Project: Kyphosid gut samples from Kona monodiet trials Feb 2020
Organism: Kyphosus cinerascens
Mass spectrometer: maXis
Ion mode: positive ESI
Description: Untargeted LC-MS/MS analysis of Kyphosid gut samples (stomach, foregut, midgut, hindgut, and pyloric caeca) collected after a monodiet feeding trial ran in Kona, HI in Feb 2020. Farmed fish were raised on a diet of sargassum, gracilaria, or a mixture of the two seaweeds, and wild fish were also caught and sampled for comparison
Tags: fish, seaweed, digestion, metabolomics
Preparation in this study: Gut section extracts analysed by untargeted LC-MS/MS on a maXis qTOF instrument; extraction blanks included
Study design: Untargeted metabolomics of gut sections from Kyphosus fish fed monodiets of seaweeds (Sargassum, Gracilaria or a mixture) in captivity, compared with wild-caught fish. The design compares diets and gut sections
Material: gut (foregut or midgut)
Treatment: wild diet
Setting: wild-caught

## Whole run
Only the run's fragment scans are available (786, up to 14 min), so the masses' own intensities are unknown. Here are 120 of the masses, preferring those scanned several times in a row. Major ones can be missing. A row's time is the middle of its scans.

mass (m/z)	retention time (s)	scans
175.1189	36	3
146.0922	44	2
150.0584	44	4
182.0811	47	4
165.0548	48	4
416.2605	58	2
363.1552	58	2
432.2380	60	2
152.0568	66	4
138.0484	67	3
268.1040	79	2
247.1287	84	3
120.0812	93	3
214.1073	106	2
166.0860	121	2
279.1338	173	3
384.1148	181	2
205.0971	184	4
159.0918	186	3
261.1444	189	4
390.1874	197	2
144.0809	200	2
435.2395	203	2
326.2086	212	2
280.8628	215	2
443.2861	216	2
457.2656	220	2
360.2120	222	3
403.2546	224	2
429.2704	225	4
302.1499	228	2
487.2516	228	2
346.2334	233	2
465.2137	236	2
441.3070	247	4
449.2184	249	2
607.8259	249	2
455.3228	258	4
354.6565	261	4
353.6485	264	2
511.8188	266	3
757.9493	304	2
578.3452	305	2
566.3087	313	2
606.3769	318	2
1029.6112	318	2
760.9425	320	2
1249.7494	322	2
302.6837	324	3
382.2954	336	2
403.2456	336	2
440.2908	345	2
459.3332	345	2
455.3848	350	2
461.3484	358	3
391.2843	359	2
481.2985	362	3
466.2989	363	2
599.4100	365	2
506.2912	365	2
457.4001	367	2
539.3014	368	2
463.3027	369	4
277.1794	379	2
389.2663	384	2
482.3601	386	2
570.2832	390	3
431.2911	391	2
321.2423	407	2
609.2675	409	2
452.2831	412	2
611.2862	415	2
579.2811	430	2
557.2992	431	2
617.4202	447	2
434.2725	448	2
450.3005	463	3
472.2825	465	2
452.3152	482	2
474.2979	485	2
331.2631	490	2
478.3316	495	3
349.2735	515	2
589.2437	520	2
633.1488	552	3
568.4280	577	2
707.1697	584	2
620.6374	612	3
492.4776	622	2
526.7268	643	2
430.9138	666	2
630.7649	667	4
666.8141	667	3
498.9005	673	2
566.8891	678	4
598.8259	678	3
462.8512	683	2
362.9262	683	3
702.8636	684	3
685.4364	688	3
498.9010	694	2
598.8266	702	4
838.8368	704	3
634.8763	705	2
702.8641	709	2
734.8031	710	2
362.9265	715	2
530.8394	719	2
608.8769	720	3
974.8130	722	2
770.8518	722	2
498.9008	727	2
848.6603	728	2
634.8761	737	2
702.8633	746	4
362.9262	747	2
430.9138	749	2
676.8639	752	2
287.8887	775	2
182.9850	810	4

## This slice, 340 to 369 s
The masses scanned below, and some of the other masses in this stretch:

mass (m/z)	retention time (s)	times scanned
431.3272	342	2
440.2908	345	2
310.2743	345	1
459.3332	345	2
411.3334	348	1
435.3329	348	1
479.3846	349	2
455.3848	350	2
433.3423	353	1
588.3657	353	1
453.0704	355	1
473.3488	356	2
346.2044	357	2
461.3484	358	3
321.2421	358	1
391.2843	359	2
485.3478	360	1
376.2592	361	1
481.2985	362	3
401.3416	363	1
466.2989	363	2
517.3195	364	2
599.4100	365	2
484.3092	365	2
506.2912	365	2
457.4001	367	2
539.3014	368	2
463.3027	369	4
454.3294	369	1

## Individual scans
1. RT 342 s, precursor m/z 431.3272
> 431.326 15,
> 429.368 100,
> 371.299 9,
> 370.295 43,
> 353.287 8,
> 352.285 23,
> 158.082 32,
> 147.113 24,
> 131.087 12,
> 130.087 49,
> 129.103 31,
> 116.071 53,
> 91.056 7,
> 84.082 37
Ion formula probably C26H43N2O3+.
Peaks: 431.326: precursor; 352.285: C21H38NO3+ (C5H5N lost); 158.082: C7H12NO3+; 147.113: C6H15N2O2+; 130.087: C6H12NO2+; 129.103: C6H13N2O+; 116.071: C5H10NO2+

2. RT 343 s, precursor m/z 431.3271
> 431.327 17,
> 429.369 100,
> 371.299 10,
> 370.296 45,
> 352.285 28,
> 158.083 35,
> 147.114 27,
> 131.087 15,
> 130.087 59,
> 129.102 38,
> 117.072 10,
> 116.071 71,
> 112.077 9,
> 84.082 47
Ion formula probably C26H43N2O3+.

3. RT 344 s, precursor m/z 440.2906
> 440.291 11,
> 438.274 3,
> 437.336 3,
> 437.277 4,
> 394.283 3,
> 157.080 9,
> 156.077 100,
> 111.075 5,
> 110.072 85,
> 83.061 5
Ion C26H38N3O3+, likely [M+H]+ of C26H37N3O3; structure open.
Peaks: 440.291: precursor; 156.077: C6H10N3O2+; 110.072: C5H8N3+; 83.061: C4H7N2+

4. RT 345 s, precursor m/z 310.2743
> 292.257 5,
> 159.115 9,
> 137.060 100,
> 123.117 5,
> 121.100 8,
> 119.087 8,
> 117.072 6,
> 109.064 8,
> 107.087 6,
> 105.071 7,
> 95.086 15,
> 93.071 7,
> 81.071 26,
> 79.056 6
Ion formula probably C19H36NO2+. This spectrum alone may not be enough to confirm it.
Peaks: 137.060: C8H9O2+; 123.117: C9H15+; 105.071: C8H9+; 95.086: C7H11+; 81.071: C6H9+

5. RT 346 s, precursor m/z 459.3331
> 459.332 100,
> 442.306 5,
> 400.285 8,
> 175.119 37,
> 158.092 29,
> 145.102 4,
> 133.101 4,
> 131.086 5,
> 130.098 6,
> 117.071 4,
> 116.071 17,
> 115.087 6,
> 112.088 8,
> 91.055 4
Ion C26H43N4O3+, likely [M+H]+ of C26H42N4O3; structure open.
Peaks: 459.332: precursor; 400.285: C25H38NO3+ (CH5N3 lost); 175.119: C6H15N4O2+; 158.092: C6H12N3O2+; 145.102: C11H13+; 133.101: C10H13+; 131.086: C10H11+; 130.098: C5H12N3O+; 116.071: C5H10NO2+; 115.087: C5H11N2O+; 112.088: C5H10N3+; 91.055: C7H7+

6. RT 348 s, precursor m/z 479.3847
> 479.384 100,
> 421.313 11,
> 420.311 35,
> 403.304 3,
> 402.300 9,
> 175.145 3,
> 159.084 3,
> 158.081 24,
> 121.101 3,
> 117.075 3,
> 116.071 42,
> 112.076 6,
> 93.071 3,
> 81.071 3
Ion formula probably C28H51N2O4+.
Peaks: 479.384: precursor; 420.311: C25H42NO4+ (C3H9N lost); 175.145: C8H19N2O2+; 158.081: C7H12NO3+; 121.101: C9H13+; 116.071: C5H10NO2+; 112.076: C6H10NO+

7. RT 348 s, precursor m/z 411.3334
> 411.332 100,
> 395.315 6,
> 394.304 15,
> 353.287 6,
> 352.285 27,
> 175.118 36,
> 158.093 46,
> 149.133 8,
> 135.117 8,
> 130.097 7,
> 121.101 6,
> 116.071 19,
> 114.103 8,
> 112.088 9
Tentatively the lipid FA 16:1 amide of arginine (C22H42N4O3, [M+H]+).
Peaks: 411.332: precursor; 395.315: C22H41N3O3+•; 352.285: C21H38NO3+ (CH5N3 lost); 175.118: C6H15N4O2+; 158.093: C6H12N3O2+; 149.133: C11H17+; 135.117: C10H15+; 130.097: C5H12N3O+; 121.101: C9H13+; 116.071: C5H10NO2+; 114.103: C5H12N3+

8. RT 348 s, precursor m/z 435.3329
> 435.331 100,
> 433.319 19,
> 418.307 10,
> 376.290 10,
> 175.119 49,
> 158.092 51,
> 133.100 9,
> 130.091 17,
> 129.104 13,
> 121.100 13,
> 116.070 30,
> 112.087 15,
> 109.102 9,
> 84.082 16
Mass differences fit NH3 to 418.307. Low-mass fragments fit 112.087 C5H10N3+.

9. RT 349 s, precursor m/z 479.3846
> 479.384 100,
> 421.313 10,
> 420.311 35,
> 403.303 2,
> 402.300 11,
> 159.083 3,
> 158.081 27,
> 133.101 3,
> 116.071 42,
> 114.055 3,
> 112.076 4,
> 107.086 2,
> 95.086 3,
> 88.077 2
Ion formula probably C28H51N2O4+.
Peaks: 479.384: precursor; 420.311: C25H42NO4+ (C3H9N lost); 402.300: C25H40NO3+; 158.081: C7H12NO3+; 133.101: C10H13+; 116.071: C5H10NO2+; 114.055: C5H8NO2+; 112.076: C6H10NO+; 107.086: C8H11+; 95.086: C7H11+

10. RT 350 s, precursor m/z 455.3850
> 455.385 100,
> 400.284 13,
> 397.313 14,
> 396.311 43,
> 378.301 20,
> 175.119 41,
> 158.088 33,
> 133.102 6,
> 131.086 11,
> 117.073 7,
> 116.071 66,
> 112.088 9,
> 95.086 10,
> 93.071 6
Composition C26H51N2O4+; not identified further. Likely class: Carboxylic acids and derivatives. This scan alone may not settle the call.
Peaks: 455.385: precursor; 396.311: C23H42NO4+ (C3H9N lost); 378.301: C23H40NO3+; 133.102: C10H13+; 131.086: C10H11+; 116.071: C5H10NO2+; 95.086: C7H11+; 93.071: C7H9+

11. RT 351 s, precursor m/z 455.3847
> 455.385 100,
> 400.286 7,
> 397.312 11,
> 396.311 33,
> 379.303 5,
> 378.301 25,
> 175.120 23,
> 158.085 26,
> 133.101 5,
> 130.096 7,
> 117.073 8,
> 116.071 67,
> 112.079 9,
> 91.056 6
Composition C26H51N2O4+; not identified further. This scan alone may not settle the call.
Peaks: 455.385: precursor; 396.311: C23H42NO4+ (C3H9N lost); 378.301: C23H40NO3+; 158.085: C10H10N2+•; 133.101: C10H13+; 116.071: C5H10NO2+

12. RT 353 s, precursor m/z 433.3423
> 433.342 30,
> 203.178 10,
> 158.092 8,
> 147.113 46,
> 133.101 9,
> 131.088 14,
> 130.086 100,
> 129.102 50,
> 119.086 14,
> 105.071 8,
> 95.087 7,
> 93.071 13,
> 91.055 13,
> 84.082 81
[M+H]+ of FA 20:4 amide of lysine, C26H44N2O3.
Peaks: 433.342: precursor; 147.113: C6H15N2O2+; 133.101: C10H13+; 130.086: C6H12NO2+; 129.102: C6H13N2O+; 119.086: C9H11+; 105.071: C8H9+; 93.071: C7H9+; 91.055: C7H7+

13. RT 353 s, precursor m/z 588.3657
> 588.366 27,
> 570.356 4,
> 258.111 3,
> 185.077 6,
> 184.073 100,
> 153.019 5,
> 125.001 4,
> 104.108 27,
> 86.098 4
[M+H]+ of PC 22:3, C30H54NO8P.
Peaks: 184.073: C5H15NO4P+; 153.019: C7H5O4+; 104.108: C5H14NO+

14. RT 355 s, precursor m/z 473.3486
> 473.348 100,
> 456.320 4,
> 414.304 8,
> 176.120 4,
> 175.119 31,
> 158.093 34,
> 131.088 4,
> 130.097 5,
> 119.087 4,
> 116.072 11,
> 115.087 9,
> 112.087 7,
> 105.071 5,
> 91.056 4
Ion C27H45N4O3+, likely [M+H]+ of C27H44N4O3; structure open.
Peaks: 473.348: precursor; 175.119: C6H15N4O2+; 158.093: C6H12N3O2+; 130.097: C5H12N3O+; 115.087: C5H11N2O+; 112.087: C5H10N3+; 105.071: C8H9+

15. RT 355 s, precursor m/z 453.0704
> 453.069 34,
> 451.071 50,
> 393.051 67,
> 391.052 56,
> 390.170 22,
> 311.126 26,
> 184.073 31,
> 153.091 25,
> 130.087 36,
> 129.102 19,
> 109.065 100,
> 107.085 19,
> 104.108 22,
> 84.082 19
Mass differences fit C2H4O2 to 393.051. Low-mass fragments fit 153.091 C9H13O2+, 129.102 C6H13N2O+, 109.065 C7H9O+, 107.085 C8H11+, 104.108 C5H14NO+. Commonly read as 104.108 (choline), though other structures fit.

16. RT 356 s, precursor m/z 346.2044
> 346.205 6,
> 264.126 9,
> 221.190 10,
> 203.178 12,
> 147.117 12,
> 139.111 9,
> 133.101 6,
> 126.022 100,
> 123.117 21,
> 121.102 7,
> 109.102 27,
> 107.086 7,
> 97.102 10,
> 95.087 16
Ion C17H32NO4S+, likely [M+H]+ of C17H31NO4S; structure open.
Peaks: 346.205: precursor; 221.190: C15H25O+; 147.117: C11H15+; 133.101: C10H13+; 126.022: C2H8NO3S+; 123.117: C9H15+; 121.102: C9H13+; 109.102: C8H13+; 107.086: C8H11+; 97.102: C7H13+
Ranked candidates for C17H31NO4S [M+H]+: CC(C)=CCCC(C)=CCCC(C)CC(=O)NCCS(=O)(=O)O (in silico), p=0.13; none of these, p=0.87

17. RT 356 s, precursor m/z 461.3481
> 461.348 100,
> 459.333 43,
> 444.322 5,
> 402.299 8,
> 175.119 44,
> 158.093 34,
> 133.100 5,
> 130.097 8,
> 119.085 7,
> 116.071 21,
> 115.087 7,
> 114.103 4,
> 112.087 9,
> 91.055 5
C26H44N4O3, seen as [M+H]+: FA 20:4 amide of arginine.
Peaks: 461.348: precursor; 444.322: C26H42N3O3+ (NH3 lost); 402.299: C23H38N4O2+•; 175.119: C6H15N4O2+; 158.093: C6H12N3O2+; 133.100: C10H13+; 130.097: C5H12N3O+; 119.085: C9H11+; 116.071: C5H10NO2+; 115.087: C5H11N2O+; 114.103: C5H12N3+; 112.087: C5H10N3+

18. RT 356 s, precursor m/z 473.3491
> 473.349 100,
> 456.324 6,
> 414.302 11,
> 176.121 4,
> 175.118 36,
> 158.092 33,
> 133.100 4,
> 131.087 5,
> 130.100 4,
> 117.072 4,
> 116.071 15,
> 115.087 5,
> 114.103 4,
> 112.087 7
Ion C27H45N4O3+, likely [M+H]+ of C27H44N4O3; structure open.
Peaks: 456.324: C27H42N3O3+ (NH3 lost); 414.302: C26H40NO3+ (CH5N3 lost); 175.118: C6H15N4O2+; 158.092: C6H12N3O2+; 131.087: C10H11+; 116.071: C5H10NO2+; 115.087: C5H11N2O+; 114.103: C5H12N3+; 112.087: C5H10N3+

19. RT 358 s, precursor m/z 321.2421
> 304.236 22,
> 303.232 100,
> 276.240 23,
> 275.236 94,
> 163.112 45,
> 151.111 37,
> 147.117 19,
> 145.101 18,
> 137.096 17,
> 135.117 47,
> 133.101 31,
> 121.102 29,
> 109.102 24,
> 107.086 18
[M+H]+ of C20H32O3; a weak lead is 12,15-Epoxy-13,14-dimethyloctadeca-12,14,16-trienoic acid, CC=Cc1oc(CCCCCCCCCCC(=O)O)c(C)c1C or something close to it.
Peaks: 303.232: C20H31O2+ (H2O lost); 163.112: C11H15O+; 151.111: C10H15O+; 147.117: C11H15+; 145.101: C11H13+; 137.096: C9H13O+; 135.117: C10H15+; 133.101: C10H13+; 121.102: C9H13+; 109.102: C8H13+; 107.086: C8H11+

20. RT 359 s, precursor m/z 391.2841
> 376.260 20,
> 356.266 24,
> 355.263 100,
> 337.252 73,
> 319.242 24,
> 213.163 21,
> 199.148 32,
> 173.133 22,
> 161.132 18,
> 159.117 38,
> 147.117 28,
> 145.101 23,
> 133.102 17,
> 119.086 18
Ion C24H39O4+, likely [M+H]+ of C24H38O4; structure open.

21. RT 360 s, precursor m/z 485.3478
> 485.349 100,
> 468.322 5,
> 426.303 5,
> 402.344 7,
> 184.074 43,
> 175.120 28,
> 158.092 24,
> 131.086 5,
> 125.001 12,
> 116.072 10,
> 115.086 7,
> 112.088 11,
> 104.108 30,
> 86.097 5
Mass differences fit NH3 to 468.322. Low-mass fragments fit 131.086 C10H11+, 112.088 C5H10N3+.

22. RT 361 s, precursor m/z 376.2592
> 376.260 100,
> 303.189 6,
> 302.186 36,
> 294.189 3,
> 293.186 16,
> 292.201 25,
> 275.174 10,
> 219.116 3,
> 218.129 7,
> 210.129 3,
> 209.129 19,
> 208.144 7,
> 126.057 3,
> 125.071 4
Likely CC(C)(C)C(=O)Nc1cc(NC(=O)C(C)(C)C)cc(NC(=O)C(C)(C)C)c1 (C21H33N3O3, [M+H]+).
Peaks: 376.260: precursor; 302.186: C17H24N3O2+ (C4H10O lost); 293.186: C16H25N2O3+ (C5H9N lost); 218.129: C12H16N3O+; 209.129: C11H17N2O2+; 208.144: C11H18N3O+; 125.071: C6H9N2O+
Ranked candidates for C21H33N3O3 [M+H]+: CC(C)(C)C(=O)Nc1cc(NC(=O)C(C)(C)C)cc(NC(=O)C(C)(C)C)c1, p=0.70; none of these, p=0.30

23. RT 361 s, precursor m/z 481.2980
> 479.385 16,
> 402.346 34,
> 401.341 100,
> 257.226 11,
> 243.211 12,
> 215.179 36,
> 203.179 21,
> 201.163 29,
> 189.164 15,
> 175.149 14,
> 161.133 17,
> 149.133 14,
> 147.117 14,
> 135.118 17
Ion C27H45O5S+, likely [M+H-2H2O]+ of C27H48O7S; structure open.

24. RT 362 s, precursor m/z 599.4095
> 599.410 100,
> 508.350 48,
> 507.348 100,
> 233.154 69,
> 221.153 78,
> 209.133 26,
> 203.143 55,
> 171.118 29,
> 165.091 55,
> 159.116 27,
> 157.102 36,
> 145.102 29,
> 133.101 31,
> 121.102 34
Composition C40H55O4+; not identified further.
Peaks: 599.410: precursor; 507.348: C33H47O4+ (C7H8 lost); 233.154: C15H21O2+; 209.133: C16H17+; 203.143: C14H19O+; 171.118: C13H15+; 165.091: C10H13O2+; 157.102: C12H13+; 145.102: C11H13+; 133.101: C10H13+; 121.102: C9H13+

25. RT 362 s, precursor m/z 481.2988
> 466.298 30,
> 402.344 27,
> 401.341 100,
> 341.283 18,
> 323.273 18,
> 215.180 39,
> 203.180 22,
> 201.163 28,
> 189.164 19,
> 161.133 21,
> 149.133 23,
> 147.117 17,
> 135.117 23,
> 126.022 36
Ion C27H45O5S+, likely [M+H-2H2O]+ of C27H48O7S; structure open.
Peaks: 401.341: C27H45O2+ (SO3 lost); 215.180: C16H23+; 203.180: C15H23+; 201.163: C15H21+; 189.164: C14H21+; 161.133: C12H17+; 149.133: C11H17+; 147.117: C11H15+; 135.117: C10H15+

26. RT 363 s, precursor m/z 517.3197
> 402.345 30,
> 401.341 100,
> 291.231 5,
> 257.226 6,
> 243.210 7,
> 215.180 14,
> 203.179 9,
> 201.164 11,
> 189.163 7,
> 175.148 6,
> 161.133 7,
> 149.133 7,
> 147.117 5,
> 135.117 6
Comes out with scan 23, and together they fit one molecule, C27H48O7S, as [M+H-2H2O]+ there and [M+H]+ here. That would make the ion C27H49O7S+.

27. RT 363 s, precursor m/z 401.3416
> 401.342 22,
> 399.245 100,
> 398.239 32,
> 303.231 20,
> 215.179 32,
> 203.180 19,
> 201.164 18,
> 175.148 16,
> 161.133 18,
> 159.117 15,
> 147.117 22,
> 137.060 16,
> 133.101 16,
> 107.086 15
Composition C27H45O2+; not identified further. Likely class: Steroids and steroid derivatives.
Peaks: 401.342: precursor; 215.179: C16H23+; 203.180: C15H23+; 201.164: C15H21+; 175.148: C13H19+; 161.133: C12H17+; 159.117: C12H15+; 147.117: C11H15+; 137.060: C8H9O2+; 133.101: C10H13+; 107.086: C8H11+
Ranked candidates: CC(CCCC(CO)CO)C1CCC2C3C(O)CC4CC(O)CCC4(C)C3CCC12C as [M+H-2H2O]+, p=0.07; 3beta-Hydroxy-5beta-cholestan-26-oic acid, CC(CCCC(C)C1CCC2C3CCC4CC(O)CCC4(C)C3CCC12C)C(=O)O as [M+H-H2O]+, p=0.03; CC(CCCC(CO)CO)C1CCC2C3CCC4CC(O)CCC4(C)C3CC(O)C12C as [M+H-2H2O]+ (in silico), p=0.03; none of these, p=0.87

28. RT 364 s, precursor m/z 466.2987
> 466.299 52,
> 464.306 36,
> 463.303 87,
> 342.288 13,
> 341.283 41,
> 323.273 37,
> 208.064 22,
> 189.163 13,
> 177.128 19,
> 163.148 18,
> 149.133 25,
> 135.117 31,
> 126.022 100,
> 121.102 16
Composition C26H44NO4S+; not identified further.
Peaks: 466.299: precursor; 208.064: C7H14NO4S+; 189.163: C14H21+; 177.128: C12H17O+; 163.148: C12H19+; 149.133: C11H17+; 135.117: C10H15+; 126.022: C2H8NO3S+; 121.102: C9H13+

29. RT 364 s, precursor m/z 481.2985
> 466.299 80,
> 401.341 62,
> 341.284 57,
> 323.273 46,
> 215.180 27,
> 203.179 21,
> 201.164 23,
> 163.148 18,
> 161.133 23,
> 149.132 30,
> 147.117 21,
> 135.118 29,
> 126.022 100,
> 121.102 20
Ion formula probably C27H45O5S+. Another ion of the same compound would help confirm this.
Peaks: 401.341: C27H45O2+ (SO3 lost); 341.284: C24H37O+; 323.273: C24H35+; 215.180: C16H23+; 203.179: C15H23+; 201.164: C15H21+; 163.148: C12H19+; 161.133: C12H17+; 149.132: C11H17+; 147.117: C11H15+; 135.118: C10H15+; 121.102: C9H13+

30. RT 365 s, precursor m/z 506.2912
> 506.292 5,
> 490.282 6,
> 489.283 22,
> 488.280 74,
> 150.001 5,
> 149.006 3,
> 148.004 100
Ion C26H45NNaO5S+, likely [M+Na]+ of C26H45NO5S; structure open.
Peaks: 506.292: precursor; 488.280: C26H43NNaO4S+ (H2O lost); 150.001: C7H4NOS+
Ranked candidates for C26H45NO5S [M+Na]+: CC(CCC(=O)NCCS(=O)(=O)O)C1CCC2C3C(O)CC4CCCCC4(C)C3CCC12C, p=0.08; CC(CCC(=O)NCCS(=O)(=O)O)C1CCC2C3CCC4CC(O)CCC4(C)C3CC(C)C12, p=0.04; none of these, p=0.88

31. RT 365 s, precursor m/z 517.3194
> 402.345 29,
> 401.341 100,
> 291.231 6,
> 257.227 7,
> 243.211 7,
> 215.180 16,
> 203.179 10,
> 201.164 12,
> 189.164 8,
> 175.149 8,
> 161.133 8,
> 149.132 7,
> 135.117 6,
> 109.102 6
Comes out with scan 23, and together they fit one molecule, C27H48O7S, as [M+H-2H2O]+ there and [M+H]+ here. The ion is then C27H49O7S+.

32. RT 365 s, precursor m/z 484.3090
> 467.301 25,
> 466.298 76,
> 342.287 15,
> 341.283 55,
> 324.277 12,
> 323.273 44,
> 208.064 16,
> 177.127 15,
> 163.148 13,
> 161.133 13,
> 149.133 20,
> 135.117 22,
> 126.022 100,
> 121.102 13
Comes out with scan 30, and together they fit one molecule, C26H45NO5S, as [M+Na]+ there and [M+H]+ here. Neutral formula C26H45NO5S ([M+H]+); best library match Taurolithocholic acid, SMILES C(C)(CCC(=O)NCCS(=O)(=O)O)C1CCC2C3CCC4CC(O)CCC4(C)C3CCC12C.
Peaks: 466.298: C26H44NO4S+ (H2O lost); 323.273: C24H35+; 208.064: C7H14NO4S+ (*C(C)CCC(=O)NCCS(=O)(=O)O); 177.127: C12H17O+; 163.148: C12H19+; 161.133: C12H17+; 149.133: C11H17+; 135.117: C10H15+; 126.022: C2H8NO3S+; 121.102: C9H13+

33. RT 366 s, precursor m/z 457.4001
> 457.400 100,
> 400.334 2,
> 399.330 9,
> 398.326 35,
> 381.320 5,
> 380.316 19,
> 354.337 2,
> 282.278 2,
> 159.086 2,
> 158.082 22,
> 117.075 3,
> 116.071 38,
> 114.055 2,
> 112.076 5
Tentative formulas, best first: C26H53N2O4+, score 0.85. Top candidate: [M+H]+ of C26H52N2O4. Under C26H53N2O4+: fragment formulas: 398.326 C23H44NO4+, 380.316 C23H42NO3+, 354.337 C22H44NO2+, 158.082 C7H12NO3+, 116.071 C5H10NO2+, 114.055 C5H8NO2+, 112.076 C6H10NO+. Mass differences fit C3H9N to 398.326.

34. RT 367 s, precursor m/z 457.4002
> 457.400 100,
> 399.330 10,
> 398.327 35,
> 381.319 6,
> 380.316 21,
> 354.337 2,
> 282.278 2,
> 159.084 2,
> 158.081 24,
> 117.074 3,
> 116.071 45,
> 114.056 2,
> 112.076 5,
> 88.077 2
Tentative formulas, best first: C26H53N2O4+, score 0.82. Top candidate: [M+H]+ of C26H52N2O4. Under C26H53N2O4+: assigned ions: 398.327 C23H44NO4+, 380.316 C23H42NO3+, 354.337 C22H44NO2+, 158.081 C7H12NO3+, 116.071 C5H10NO2+, 114.056 C5H8NO2+, 112.076 C6H10NO+. Mass differences fit C3H9N to 398.327.

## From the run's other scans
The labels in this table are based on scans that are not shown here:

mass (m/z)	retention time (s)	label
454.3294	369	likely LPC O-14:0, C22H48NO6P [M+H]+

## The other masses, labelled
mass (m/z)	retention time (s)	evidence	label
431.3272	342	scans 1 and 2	tentatively C26H43N2O3+
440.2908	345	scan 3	probably C26H37N3O3 [M+H]+
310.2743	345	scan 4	tentatively C19H36NO2+
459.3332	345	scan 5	probably C26H42N4O3 [M+H]+
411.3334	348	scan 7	tentatively FA 16:1 amide of arginine, C22H42N4O3 [M+H]+
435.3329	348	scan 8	unknown
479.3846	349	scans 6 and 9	tentatively C28H51N2O4+
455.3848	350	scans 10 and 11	probably C26H51N2O4+
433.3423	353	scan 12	FA 20:4 amide of lysine, C26H44N2O3 [M+H]+
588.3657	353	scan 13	PC 22:3, C30H54NO8P [M+H]+
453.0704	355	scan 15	unknown
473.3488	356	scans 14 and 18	probably C27H44N4O3 [M+H]+
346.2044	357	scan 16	probably C17H31NO4S [M+H]+
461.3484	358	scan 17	putatively FA 20:4 amide of arginine, C26H44N4O3 [M+H]+
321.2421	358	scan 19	tentatively 12,15-Epoxy-13,14-dimethyloctadeca-12,14,16-trienoic acid or an isomer, C20H32O3 [M+H]+
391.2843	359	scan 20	probably C24H38O4 [M+H]+
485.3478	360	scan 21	unknown
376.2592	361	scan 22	likely CC(C)(C)C(=O)Nc1cc(NC(=O)C(C)(C)C)cc(NC(=O)C(C)(C)C)c1, C21H33N3O3 [M+H]+, usually a lab contaminant
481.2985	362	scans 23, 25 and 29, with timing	probably [M+H-2H2O]+ of the molecule that gives 517.3195 (C27H48O7S)
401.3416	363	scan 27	C27H45O2+
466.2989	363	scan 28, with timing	probably [M+H-H2O]+ of the molecule that gives 484.3092 (putatively Taurolithocholic acid)
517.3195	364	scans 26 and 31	probably C27H48O7S [M+H]+
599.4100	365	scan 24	C40H55O4+
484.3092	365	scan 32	putatively Taurolithocholic acid, C26H45NO5S [M+H]+
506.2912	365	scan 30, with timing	probably [M+Na]+ of the molecule that gives 484.3092 (putatively Taurolithocholic acid)
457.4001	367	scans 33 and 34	unknown
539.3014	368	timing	probably [M+Na]+ of the molecule that gives 517.3195 (C27H48O7S)
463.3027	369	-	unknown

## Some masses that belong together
- At 364 s, 3 masses probably come from one molecule, C27H48O7S: 517.3195 [M+H]+, 539.3014 [M+Na]+ and 481.2985 [M+H-2H2O]+.
- At 365 s, 3 masses probably come from one molecule, putatively Taurolithocholic acid (C26H45NO5S): 484.3092 [M+H]+, 506.2912 [M+Na]+ and 466.2989 [M+H-H2O]+.